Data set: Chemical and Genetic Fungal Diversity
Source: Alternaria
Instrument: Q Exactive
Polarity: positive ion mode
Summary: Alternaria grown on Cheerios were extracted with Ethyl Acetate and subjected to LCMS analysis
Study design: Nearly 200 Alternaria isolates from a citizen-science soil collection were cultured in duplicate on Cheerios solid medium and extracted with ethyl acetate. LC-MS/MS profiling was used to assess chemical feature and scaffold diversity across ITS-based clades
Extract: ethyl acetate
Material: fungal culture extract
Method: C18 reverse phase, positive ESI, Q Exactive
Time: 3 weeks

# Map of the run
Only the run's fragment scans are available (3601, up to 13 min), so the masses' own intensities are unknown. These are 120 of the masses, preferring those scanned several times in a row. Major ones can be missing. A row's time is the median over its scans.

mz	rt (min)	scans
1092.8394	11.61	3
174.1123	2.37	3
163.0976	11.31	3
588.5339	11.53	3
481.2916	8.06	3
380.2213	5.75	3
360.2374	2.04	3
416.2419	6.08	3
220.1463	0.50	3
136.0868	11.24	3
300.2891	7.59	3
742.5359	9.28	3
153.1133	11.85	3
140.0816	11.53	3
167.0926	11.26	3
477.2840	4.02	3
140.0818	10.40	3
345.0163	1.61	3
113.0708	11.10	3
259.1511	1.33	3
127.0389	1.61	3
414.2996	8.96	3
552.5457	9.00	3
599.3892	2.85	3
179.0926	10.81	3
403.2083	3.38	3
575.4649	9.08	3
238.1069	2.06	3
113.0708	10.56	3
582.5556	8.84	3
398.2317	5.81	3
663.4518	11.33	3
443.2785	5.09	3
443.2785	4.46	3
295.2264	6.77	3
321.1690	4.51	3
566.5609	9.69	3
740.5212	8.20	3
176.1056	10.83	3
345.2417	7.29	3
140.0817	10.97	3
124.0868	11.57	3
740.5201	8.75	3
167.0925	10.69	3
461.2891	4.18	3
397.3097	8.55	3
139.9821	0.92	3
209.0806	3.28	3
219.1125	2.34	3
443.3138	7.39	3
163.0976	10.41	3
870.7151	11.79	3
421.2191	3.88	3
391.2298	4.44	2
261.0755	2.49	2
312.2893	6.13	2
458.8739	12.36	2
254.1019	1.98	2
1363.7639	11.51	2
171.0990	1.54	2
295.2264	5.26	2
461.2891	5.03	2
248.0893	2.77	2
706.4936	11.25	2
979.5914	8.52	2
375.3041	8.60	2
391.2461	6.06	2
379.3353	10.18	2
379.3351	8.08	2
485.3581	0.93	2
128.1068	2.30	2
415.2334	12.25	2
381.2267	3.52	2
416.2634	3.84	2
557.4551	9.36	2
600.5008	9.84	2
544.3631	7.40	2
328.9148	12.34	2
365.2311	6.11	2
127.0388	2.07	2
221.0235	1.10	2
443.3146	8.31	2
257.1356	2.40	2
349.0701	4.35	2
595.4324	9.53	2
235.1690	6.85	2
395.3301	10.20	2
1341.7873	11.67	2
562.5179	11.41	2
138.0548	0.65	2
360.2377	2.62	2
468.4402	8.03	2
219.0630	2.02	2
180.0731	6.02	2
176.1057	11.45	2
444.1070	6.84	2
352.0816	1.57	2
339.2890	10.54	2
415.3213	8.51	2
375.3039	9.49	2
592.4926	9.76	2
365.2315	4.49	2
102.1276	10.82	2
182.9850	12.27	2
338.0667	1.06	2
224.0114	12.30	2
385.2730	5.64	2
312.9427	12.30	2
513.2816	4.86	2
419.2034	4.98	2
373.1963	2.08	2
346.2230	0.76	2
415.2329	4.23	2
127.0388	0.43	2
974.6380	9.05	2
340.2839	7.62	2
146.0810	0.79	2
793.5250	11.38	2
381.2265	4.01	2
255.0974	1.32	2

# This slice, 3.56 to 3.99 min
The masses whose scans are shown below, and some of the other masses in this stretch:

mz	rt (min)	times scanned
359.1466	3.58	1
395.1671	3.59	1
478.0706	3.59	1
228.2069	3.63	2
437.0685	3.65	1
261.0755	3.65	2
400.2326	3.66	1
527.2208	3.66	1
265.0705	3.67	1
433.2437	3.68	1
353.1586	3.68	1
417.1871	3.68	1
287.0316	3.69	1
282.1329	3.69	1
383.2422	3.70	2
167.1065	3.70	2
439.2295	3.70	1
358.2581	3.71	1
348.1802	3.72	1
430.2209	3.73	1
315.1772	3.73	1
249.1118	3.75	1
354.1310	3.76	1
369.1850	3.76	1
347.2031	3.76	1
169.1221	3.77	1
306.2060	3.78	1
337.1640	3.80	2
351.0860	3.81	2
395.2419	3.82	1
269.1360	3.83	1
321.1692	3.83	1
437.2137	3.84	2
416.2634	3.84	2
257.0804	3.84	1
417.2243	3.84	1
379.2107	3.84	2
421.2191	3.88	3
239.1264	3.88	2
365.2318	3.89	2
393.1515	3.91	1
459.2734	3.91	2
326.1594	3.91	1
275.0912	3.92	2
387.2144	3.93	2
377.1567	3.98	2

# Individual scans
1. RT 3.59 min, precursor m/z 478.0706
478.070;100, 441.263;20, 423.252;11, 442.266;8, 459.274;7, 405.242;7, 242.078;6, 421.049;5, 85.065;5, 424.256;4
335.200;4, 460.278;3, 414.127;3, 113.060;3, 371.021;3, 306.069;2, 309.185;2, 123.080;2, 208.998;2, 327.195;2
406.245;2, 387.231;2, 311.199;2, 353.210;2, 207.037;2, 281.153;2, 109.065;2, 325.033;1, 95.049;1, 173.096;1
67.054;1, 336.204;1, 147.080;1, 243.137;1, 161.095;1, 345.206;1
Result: The ion is C18H21N3NaO7S2+. Another ion of the same compound would help confirm this.

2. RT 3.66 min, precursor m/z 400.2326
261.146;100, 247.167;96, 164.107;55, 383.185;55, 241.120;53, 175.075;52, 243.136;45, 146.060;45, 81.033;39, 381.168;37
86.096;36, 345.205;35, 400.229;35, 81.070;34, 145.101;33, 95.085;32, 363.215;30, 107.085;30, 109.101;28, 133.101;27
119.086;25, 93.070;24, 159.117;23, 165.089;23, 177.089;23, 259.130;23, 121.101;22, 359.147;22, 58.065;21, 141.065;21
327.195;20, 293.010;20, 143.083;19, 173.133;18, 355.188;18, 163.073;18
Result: Tentative composition C20H34NO7+. This scan alone may not settle the call.

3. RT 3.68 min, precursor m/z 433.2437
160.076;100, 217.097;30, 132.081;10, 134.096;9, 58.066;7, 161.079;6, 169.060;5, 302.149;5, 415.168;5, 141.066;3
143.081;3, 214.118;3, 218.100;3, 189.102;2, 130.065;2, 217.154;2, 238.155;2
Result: Tentative composition C22H33N4O5+. (p = 0.67).
Peak formulas, by exact mass: m/z 58.066 C3H8N+ | m/z 132.081 C9H10N+ | m/z 134.096 C9H12N+ | m/z 160.076 C10H10NO+ | m/z 169.060 C7H9N2O3+ | m/z 217.097 C12H13N2O2+ | m/z 302.149 C16H20N3O3+
Candidates for C22H32N4O5 [M+H]+, with the chance of each: CC(C)CC1NC(=O)C(C)N(C)C(=O)CNC(=O)C(C(O)c2ccccc2)N(C)C1=O: 0.22 | none of these: 0.78

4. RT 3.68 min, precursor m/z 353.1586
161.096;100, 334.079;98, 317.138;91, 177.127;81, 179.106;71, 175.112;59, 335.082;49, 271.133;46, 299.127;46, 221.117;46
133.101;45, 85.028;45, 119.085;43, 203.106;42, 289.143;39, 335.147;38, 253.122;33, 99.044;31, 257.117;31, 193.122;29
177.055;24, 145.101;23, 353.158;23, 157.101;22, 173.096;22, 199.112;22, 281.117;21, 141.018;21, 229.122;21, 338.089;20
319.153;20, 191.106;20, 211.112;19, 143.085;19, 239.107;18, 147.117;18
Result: Ion C18H25O7+, likely [M+H]+ of C18H24O7; structure open. (p = 0.80).
Peak formulas, by exact mass: m/z 85.028 C4H5O2+ | m/z 99.044 C5H7O2+ | m/z 119.085 C9H11+ | m/z 133.101 C10H13+ | m/z 141.018 C6H5O4+ | m/z 143.085 C11H11+ | m/z 145.101 C11H13+ | m/z 147.117 C11H15+ | m/z 157.101 C12H13+ | m/z 161.096 C11H13O+ | m/z 173.096 C12H13O+ | m/z 175.112 C12H15O+ | m/z 177.055 C10H9O3+ | m/z 177.127 C12H17O+ | m/z 179.106 C11H15O2+ | m/z 191.106 C12H15O2+ | m/z 193.122 C12H17O2+ | m/z 199.112 C14H15O+ | m/z 203.106 C13H15O2+ | m/z 211.112 C15H15O+ | m/z 221.117 C13H17O3+ | m/z 229.122 C15H17O2+ | m/z 239.107 C16H15O2+ | m/z 253.122 C17H17O2+ | m/z 257.117 C16H17O3+ | m/z 271.133 C17H19O3+ | m/z 281.117 C18H17O3+ | m/z 289.143 C17H21O4+ (loss of CH2O2 + H2O) | m/z 299.127 C18H19O4+ (loss of 3 H2O) | m/z 317.138 C18H21O5+ (loss of 2 H2O) | m/z 353.158 precursor

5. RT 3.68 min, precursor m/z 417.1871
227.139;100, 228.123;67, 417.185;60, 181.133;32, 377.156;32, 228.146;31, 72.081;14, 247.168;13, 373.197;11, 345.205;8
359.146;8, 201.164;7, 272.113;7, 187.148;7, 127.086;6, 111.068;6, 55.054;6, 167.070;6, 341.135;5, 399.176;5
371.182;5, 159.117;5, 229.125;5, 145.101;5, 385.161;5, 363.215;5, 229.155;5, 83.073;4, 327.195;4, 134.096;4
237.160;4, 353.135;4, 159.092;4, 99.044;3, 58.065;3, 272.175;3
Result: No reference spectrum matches. Tentative formulas, best first: C19H25N6O5+, score 0.49; C19H33N2O4S2+, score 0.32. Neutral losses: CO2 to 373.197. Fragments with one fitting formula: 159.117 C12H15+, 127.086 C6H11N2O+, 72.081 C4H10N+, 55.054 C4H7+.

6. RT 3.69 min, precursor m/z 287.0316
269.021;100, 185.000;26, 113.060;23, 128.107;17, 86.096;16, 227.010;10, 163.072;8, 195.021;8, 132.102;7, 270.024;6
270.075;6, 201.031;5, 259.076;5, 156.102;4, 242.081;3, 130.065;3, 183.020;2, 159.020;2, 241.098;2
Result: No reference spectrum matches. No formula scored well. Neutral losses: H2O to 269.021, C2H4O2 to 227.010. Fragments with one fitting formula: 113.060 C6H9O2+, 86.096 C5H12N+. Possible markers: 86.096 (leucine or isoleucine immonium).

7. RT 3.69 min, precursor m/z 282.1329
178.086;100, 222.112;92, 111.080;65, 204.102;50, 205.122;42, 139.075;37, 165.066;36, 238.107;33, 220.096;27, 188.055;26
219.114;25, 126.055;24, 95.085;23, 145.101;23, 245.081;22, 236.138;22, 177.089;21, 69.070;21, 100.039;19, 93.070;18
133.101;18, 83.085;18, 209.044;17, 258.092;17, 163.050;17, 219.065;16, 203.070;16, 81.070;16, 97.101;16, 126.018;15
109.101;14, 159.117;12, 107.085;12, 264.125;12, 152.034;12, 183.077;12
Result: Probably not a sample metabolite as such: calcium adduct ion, CaC8H24N3O5+. (p = 0.59)

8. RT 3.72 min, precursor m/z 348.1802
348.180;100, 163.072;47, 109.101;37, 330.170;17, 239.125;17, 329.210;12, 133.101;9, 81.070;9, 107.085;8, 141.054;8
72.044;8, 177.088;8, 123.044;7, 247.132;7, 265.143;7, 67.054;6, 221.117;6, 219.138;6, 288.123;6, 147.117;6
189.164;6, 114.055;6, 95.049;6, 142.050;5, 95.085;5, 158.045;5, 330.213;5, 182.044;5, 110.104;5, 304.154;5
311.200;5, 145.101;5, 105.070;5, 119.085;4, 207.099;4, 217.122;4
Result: Ion C19H26NO5+, likely [M+H]+ of C19H25NO5; structure open. (p = 0.77).
Peak formulas, by exact mass: m/z 67.054 C5H7+ | m/z 72.044 C3H6NO+ | m/z 81.070 C6H9+ | m/z 95.049 C6H7O+ | m/z 95.085 C7H11+ | m/z 105.070 C8H9+ | m/z 107.085 C8H11+ | m/z 109.101 C8H13+ | m/z 114.055 C5H8NO2+ | m/z 119.085 C9H11+ | m/z 123.044 C7H7O2+ | m/z 133.101 C10H13+ | m/z 141.054 C7H9O3+ | m/z 142.050 C6H8NO3+ | m/z 145.101 C11H13+ | m/z 147.117 C11H15+ | m/z 158.045 C6H8NO4+ | m/z 182.044 C8H8NO4+ | m/z 189.164 C14H21+ | m/z 217.122 C14H17O2+ | m/z 219.138 C14H19O2+ | m/z 221.117 C13H17O3+ | m/z 247.132 C15H19O3+ | m/z 265.143 C15H21O4+ (loss of C4H5NO) | m/z 288.123 C16H18NO4+ (loss of C3H8O) | m/z 304.154 C17H22NO4+ (loss of C2H4O) | m/z 330.170 C19H24NO4+ (loss of H2O) | m/z 348.180 precursor

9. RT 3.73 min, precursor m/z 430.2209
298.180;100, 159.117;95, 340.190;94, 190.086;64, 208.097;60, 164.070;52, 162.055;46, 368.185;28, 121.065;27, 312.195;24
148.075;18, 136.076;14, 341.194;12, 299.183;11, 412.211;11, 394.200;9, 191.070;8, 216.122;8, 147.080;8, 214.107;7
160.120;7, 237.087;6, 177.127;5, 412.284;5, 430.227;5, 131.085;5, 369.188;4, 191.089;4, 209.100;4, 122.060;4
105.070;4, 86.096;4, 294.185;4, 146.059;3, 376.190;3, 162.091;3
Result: Ion C24H32NO6+, likely [M+H]+ of C24H31NO6; structure open. (p = 0.80).
Peak formulas, by exact mass: m/z 121.065 C8H9O+ | m/z 131.085 C10H11+ | m/z 136.076 C8H10NO+ | m/z 147.080 C10H11O+ | m/z 148.075 C9H10NO+ | m/z 159.117 C12H15+ | m/z 162.055 C9H8NO2+ | m/z 164.070 C9H10NO2+ | m/z 177.127 C12H17O+ | m/z 190.086 C11H12NO2+ | m/z 191.070 C11H11O3+ | m/z 208.097 C11H14NO3+ | m/z 214.107 C10H16NO4+ | m/z 216.122 C10H18NO4+ | m/z 298.180 C19H24NO2+ | m/z 312.195 C20H26NO2+ | m/z 340.190 C21H26NO3+ (loss of C3H6O3) | m/z 368.185 C22H26NO4+ (loss of C2H6O2) | m/z 394.200 C24H28NO4+ (loss of 2 H2O) | m/z 412.211 C24H30NO5+ (loss of H2O) | m/z 430.227 precursor

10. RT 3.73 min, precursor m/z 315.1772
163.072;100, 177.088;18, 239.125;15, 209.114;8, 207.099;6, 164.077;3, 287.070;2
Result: Tentative composition C12H23N6O4+. Another ion of the same compound would help confirm this. (p = 0.88).
Peak formulas, by exact mass: m/z 163.072 C6H7N6+ | m/z 209.114 C8H13N6O+ | m/z 239.125 C9H15N6O2+ (loss of C3H8O2)

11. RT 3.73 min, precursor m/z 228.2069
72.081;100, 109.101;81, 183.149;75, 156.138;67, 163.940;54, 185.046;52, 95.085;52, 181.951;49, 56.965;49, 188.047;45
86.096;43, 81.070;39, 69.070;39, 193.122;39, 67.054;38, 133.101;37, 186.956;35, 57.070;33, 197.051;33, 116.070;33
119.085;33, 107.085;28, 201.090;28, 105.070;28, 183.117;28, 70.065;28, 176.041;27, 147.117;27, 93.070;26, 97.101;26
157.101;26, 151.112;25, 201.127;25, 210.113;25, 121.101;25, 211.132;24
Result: The ion is C12H26N3O+. This scan alone may not settle the call. (p = 0.93).
Peak formulas, by exact mass: m/z 57.070 C4H9+ | m/z 67.054 C5H7+ | m/z 69.070 C5H9+ | m/z 70.065 C4H8N+ | m/z 72.081 C4H10N+ | m/z 81.070 C6H9+ | m/z 86.096 C5H12N+ | m/z 93.070 C7H9+ | m/z 95.085 C7H11+ | m/z 97.101 C7H13+ | m/z 105.070 C8H9+ | m/z 107.085 C8H11+ | m/z 109.101 C8H13+ | m/z 119.085 C9H11+ | m/z 156.138 C9H18NO+ (loss of C3H8N2) | m/z 183.149 C10H19N2O+ (loss of C2H7N)

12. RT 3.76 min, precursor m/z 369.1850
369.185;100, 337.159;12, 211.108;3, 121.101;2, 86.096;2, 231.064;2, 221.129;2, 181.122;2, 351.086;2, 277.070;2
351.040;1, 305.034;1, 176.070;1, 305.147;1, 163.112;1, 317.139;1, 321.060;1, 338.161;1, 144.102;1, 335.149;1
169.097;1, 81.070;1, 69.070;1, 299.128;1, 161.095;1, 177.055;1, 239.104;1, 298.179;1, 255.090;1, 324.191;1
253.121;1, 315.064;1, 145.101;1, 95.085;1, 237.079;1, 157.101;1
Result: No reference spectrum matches. No formula scored well. Neutral losses: CH4O to 337.159. Fragments with one fitting formula: 169.097 C8H13N2O2+, 163.112 C11H15O+, 157.101 C12H13+, 145.101 C11H13+, 144.102 C7H14NO2+, 95.085 C7H11+, 86.096 C5H12N+, 81.070 C6H9+, 69.070 C5H9+. Possible markers: 86.096 (leucine or isoleucine immonium).

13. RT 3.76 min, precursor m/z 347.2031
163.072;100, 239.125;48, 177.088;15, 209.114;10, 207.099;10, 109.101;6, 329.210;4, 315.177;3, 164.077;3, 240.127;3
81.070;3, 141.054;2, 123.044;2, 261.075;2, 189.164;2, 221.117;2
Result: Tentatively COCNc1nc(N(COC)COC)nc(N(COC)COC)n1 (C13H26N6O5, [M+H]+). (p = 0.68). Class: Triazines.
Peak formulas, by exact mass: m/z 109.101 C8H13+ | m/z 163.072 C6H7N6+ | m/z 177.088 C7H9N6+
Candidates for C13H26N6O5 [M+H]+, with the chance of each: COCNc1nc(N(COC)COC)nc(N(COC)COC)n1: 0.68 | none of these: 0.32

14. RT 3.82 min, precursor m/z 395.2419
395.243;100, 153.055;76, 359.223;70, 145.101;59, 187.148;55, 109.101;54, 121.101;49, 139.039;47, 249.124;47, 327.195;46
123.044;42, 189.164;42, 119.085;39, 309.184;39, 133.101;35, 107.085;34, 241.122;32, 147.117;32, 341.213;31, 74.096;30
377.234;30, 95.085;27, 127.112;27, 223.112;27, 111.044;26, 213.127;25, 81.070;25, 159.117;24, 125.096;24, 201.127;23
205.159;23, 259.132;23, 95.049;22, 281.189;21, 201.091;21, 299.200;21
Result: Ion C22H35O6+, likely [M+H]+ of C22H34O6; structure open. (p = 0.86). Class: Prenol lipids.
Peak formulas, by exact mass: m/z 81.070 C6H9+ | m/z 95.049 C6H7O+ | m/z 95.085 C7H11+ | m/z 107.085 C8H11+ | m/z 109.101 C8H13+ | m/z 111.044 C6H7O2+ | m/z 119.085 C9H11+ | m/z 123.044 C7H7O2+ | m/z 125.096 C8H13O+ | m/z 127.112 C8H15O+ | m/z 133.101 C10H13+ | m/z 139.039 C7H7O3+ | m/z 145.101 C11H13+ | m/z 147.117 C11H15+ | m/z 153.055 C8H9O3+ | m/z 159.117 C12H15+ | m/z 187.148 C14H19+ | m/z 189.164 C14H21+ | m/z 201.091 C13H13O2+ | m/z 201.127 C14H17O+ | m/z 205.159 C14H21O+ | m/z 213.127 C15H17O+ | m/z 281.189 C20H25O+ | m/z 299.200 C20H27O2+ | m/z 309.184 C21H25O2+ | m/z 327.195 C21H27O3+ | m/z 395.243 precursor
Candidates for C22H34O6 [M+H]+, with the chance of each: Guignardone W, COC1CC(O)C2=C(CC3C(C(C)=CCC(O)C(C)(C)O)CCC3(C)O2)C1=O: 0.35 | none of these: 0.65

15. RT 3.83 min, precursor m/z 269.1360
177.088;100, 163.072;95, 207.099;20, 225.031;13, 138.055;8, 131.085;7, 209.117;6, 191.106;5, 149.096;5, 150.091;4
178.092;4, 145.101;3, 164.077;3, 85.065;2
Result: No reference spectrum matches. No formula scored well. Fragments with one fitting formula: 131.085 C10H11+.

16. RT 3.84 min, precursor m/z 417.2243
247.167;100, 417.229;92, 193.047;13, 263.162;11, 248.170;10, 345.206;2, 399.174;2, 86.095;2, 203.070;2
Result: Appears at about the same time as scan 14, and together they fit one molecule, C22H34O6, as [M+H]+ there and [M+Na]+ here. Going by this scan only: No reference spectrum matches. Tentative formulas, best first: C22H34NaO6+, score 0.10.

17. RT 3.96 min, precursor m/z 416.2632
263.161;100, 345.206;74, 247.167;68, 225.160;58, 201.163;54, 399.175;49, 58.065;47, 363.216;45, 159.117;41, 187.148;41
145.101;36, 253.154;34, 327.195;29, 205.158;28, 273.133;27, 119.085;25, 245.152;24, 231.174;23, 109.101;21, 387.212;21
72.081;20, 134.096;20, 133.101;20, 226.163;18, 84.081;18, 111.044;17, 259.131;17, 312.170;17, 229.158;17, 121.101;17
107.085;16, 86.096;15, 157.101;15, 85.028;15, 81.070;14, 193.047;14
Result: Tentative composition C21H38NO7+. (p = 0.81).
Peak formulas, by exact mass: m/z 81.070 C6H9+ | m/z 85.028 C4H5O2+ | m/z 107.085 C8H11+ | m/z 109.101 C8H13+ | m/z 111.044 C6H7O2+ | m/z 119.085 C9H11+ | m/z 133.101 C10H13+ | m/z 145.101 C11H13+ | m/z 157.101 C12H13+ | m/z 159.117 C12H15+ | m/z 187.148 C14H19+ | m/z 201.163 C15H21+ | m/z 205.158 C14H21O+ | m/z 273.133 C13H21O6+ | m/z 327.195 C21H27O3+ | m/z 345.206 C21H29O4+ | m/z 363.216 C21H31O5+ (loss of 2 H2O + NH3)

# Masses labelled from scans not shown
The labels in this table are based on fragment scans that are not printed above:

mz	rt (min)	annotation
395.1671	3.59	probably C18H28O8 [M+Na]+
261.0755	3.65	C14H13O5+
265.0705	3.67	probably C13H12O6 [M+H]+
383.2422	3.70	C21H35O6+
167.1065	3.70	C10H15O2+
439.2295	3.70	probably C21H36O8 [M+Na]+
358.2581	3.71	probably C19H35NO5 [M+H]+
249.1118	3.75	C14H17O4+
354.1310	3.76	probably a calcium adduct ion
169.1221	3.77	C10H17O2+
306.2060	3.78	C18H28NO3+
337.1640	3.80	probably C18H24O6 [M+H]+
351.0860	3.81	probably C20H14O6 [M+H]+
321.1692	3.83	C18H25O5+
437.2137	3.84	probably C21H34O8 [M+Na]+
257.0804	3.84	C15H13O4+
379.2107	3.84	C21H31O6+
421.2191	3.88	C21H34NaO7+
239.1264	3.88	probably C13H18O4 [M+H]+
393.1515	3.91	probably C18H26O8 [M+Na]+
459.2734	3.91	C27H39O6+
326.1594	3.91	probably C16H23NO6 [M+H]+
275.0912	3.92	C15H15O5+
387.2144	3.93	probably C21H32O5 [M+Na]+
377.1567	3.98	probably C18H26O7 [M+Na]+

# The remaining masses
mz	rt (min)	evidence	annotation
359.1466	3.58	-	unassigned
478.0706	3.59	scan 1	probably C18H21N3NaO7S2+
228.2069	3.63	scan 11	probably C12H26N3O+
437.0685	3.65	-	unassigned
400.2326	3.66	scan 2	tentatively C20H34NO7+
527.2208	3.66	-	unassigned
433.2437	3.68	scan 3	tentatively C22H33N4O5+
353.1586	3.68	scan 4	probably C18H24O7 [M+H]+
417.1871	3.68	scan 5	unassigned
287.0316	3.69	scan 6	unassigned
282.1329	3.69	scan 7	probably a calcium adduct ion
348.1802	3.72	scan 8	probably C19H25NO5 [M+H]+
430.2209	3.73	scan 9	probably C24H31NO6 [M+H]+
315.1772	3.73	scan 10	tentatively C12H23N6O4+
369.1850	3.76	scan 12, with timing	probably [M+Na]+ of the molecule that gives 347.2031 (tentatively COCNc1nc(N(COC)COC)nc(N(COC)COC)n1), usually a lab contaminant
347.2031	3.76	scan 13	tentatively COCNc1nc(N(COC)COC)nc(N(COC)COC)n1, C13H26N6O5 [M+H]+, usually a lab contaminant
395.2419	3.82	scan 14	probably C22H34O6 [M+H]+
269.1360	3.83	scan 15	unassigned
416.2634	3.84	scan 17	tentatively C21H38NO7+
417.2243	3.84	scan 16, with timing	probably [M+Na]+ of the molecule that gives 395.2419 (C22H34O6)
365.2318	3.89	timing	probably [M+H]+ of the molecule that gives 387.2144 (C21H32O5)

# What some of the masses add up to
- At 3.76 min, 2 masses probably come from one molecule, tentatively COCNc1nc(N(COC)COC)nc(N(COC)COC)n1 (C13H26N6O5), usually a lab contaminant: 347.2031 [M+H]+ and 369.1850 [M+Na]+.
- At 3.82 min, 2 masses probably come from one molecule, C22H34O6: 395.2419 [M+H]+ and 417.2243 [M+Na]+.
- At 3.93 min, 2 masses probably come from one molecule, C21H32O5: 387.2144 [M+Na]+ and 365.2318 [M+H]+.